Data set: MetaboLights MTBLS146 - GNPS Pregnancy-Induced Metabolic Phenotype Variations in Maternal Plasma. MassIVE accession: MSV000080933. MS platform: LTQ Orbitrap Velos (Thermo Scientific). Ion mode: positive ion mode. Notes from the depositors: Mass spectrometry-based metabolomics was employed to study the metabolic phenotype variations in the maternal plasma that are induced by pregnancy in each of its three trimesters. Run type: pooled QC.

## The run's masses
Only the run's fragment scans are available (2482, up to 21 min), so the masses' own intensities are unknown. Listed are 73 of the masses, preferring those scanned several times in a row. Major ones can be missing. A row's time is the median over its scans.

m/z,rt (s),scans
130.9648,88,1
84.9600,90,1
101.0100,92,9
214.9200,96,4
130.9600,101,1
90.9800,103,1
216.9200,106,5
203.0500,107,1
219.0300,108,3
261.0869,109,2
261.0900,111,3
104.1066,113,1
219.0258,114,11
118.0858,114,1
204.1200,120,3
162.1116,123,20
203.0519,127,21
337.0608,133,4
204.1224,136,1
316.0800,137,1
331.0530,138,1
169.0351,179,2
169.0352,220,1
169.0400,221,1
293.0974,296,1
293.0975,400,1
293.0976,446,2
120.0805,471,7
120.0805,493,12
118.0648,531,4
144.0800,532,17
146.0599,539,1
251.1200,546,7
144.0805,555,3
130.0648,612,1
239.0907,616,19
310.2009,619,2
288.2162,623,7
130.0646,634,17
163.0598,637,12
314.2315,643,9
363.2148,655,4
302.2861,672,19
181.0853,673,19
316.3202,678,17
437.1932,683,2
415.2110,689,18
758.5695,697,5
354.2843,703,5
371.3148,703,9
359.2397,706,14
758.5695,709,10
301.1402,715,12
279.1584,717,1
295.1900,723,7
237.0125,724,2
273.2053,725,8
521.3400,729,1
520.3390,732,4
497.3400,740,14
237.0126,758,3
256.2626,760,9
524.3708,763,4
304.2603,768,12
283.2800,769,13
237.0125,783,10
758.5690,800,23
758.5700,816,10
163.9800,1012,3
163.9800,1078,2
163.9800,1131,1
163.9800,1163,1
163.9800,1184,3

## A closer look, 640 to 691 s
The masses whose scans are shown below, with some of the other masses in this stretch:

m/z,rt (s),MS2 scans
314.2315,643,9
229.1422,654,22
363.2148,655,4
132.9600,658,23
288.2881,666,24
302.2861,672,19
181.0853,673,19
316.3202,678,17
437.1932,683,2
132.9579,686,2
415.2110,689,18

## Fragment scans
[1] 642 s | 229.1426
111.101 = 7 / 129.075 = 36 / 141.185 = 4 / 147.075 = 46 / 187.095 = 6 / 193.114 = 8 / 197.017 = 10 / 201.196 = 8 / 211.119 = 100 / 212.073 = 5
Best ion formula, uncertain: C12H21O4+. A better scan would help confirm this. Much of the strong signal is not assigned to this ion.

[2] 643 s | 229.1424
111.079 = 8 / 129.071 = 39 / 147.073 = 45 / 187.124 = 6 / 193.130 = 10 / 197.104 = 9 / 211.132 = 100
Best ion formula, uncertain: C12H21O4+. A better scan would help confirm this. (p = 0.80).
Annotated peaks: 211.132: C12H19O3+ (loss of H2O) | 129.071: C10H9+

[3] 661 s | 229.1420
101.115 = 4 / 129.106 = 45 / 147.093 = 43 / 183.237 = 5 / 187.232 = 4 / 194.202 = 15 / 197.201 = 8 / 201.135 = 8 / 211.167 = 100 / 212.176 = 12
Best ion formula, uncertain: C12H21O4+. A better scan would help confirm this. Much of the strong signal is not assigned to this ion.

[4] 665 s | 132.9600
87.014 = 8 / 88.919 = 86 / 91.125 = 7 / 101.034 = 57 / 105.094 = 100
Reads as inorganic or metal-containing ion. A better scan would help confirm this. (p = 0.78)

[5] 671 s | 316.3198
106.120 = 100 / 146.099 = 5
Best ion formula, uncertain: C19H42NO2+. A better scan would help confirm this. Much of the strong signal is not assigned to this ion.

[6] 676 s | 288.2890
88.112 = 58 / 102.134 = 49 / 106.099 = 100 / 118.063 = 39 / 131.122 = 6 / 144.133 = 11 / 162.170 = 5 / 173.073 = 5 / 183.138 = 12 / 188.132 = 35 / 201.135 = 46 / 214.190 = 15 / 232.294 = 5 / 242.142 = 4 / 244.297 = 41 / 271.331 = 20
Best ion formula, uncertain: C17H38NO2+. A better scan would help confirm this. Much of the strong signal is not assigned to this ion.

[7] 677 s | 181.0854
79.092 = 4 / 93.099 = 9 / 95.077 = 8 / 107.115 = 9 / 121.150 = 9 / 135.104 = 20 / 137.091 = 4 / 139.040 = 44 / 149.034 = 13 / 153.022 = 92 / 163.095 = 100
Best ion formula, uncertain: C10H13O3+. A better scan would help confirm this. Much of the strong signal is not assigned to this ion.

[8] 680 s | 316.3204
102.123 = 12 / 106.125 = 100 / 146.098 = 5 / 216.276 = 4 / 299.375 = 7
Best ion formula, uncertain: C19H42NO2+. A better scan would help confirm this. Much of the strong signal is not assigned to this ion.

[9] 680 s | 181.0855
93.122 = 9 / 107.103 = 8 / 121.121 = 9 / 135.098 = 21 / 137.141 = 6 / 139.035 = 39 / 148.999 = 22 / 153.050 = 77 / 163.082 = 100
Best ion formula, uncertain: C10H13O3+. A better scan would help confirm this. Much of the strong signal is not assigned to this ion.

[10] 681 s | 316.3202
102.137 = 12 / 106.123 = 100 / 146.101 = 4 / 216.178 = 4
Best ion formula, uncertain: C19H42NO2+. A better scan would help confirm this. Much of the strong signal is not assigned to this ion.

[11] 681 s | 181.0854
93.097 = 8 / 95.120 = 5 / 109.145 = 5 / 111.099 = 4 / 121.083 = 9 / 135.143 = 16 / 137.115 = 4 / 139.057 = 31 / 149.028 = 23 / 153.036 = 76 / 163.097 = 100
Best ion formula, uncertain: C10H13O3+. A better scan would help confirm this. Much of the strong signal is not assigned to this ion.

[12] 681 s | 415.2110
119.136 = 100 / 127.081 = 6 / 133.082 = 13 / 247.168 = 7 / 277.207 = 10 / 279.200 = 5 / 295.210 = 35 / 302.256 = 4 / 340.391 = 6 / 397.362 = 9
Best ion formula, uncertain: C24H31O6+. A better scan would help confirm this. Much of the strong signal is not assigned to this ion.

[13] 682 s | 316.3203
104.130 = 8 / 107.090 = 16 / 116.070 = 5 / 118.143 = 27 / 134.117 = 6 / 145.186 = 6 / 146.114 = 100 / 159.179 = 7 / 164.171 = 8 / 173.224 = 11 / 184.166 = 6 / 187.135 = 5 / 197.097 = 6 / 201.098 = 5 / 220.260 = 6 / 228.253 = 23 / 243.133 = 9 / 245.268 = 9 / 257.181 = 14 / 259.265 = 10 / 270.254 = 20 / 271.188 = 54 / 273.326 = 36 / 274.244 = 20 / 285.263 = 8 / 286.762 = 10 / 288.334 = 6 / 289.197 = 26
Best ion formula, uncertain: C19H42NO2+. A better scan would help confirm this. Much of the strong signal is not assigned to this ion.

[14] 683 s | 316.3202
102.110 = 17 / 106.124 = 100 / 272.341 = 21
Best ion formula, uncertain: C19H42NO2+. A better scan would help confirm this. Much of the strong signal is not assigned to this ion.

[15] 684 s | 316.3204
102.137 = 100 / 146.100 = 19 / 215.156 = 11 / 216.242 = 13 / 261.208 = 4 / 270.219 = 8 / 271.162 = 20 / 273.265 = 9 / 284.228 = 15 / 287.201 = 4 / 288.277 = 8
Best ion formula, uncertain: C19H42NO2+. A better scan would help confirm this. Much of the strong signal is not assigned to this ion.

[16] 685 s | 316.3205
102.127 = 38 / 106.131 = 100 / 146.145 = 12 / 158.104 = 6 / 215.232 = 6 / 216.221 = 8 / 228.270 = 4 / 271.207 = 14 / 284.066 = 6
Best ion formula, uncertain: C19H42NO2+. A better scan would help confirm this. Much of the strong signal is not assigned to this ion.

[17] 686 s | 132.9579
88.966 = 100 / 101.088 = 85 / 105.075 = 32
Reads as inorganic or metal-containing ion. A better scan would help confirm this. (p = 0.63)

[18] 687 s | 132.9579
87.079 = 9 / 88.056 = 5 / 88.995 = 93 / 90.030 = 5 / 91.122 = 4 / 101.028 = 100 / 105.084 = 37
Reads as inorganic or metal-containing ion. A better scan would help confirm this. (p = 0.56)

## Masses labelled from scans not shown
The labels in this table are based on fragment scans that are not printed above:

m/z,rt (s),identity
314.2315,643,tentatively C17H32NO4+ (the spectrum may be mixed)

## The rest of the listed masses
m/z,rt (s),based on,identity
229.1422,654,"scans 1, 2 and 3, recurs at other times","tentatively C12H21O4+ (the spectrum may be mixed) (perhaps background, or a peak's tail)"
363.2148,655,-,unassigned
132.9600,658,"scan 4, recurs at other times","probably an inorganic or metal-containing ion (perhaps background, or a peak's tail)"
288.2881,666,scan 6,tentatively C17H38NO2+ (the spectrum may be mixed)
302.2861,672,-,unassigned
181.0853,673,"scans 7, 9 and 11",tentatively C10H13O3+ (the spectrum may be mixed)
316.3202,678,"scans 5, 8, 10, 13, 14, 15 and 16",tentatively C19H42NO2+ (the spectrum may be mixed)
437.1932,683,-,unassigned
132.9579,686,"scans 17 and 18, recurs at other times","probably an inorganic or metal-containing ion (perhaps background, or a peak's tail)"
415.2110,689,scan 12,tentatively C24H31O6+ (the spectrum may be mixed)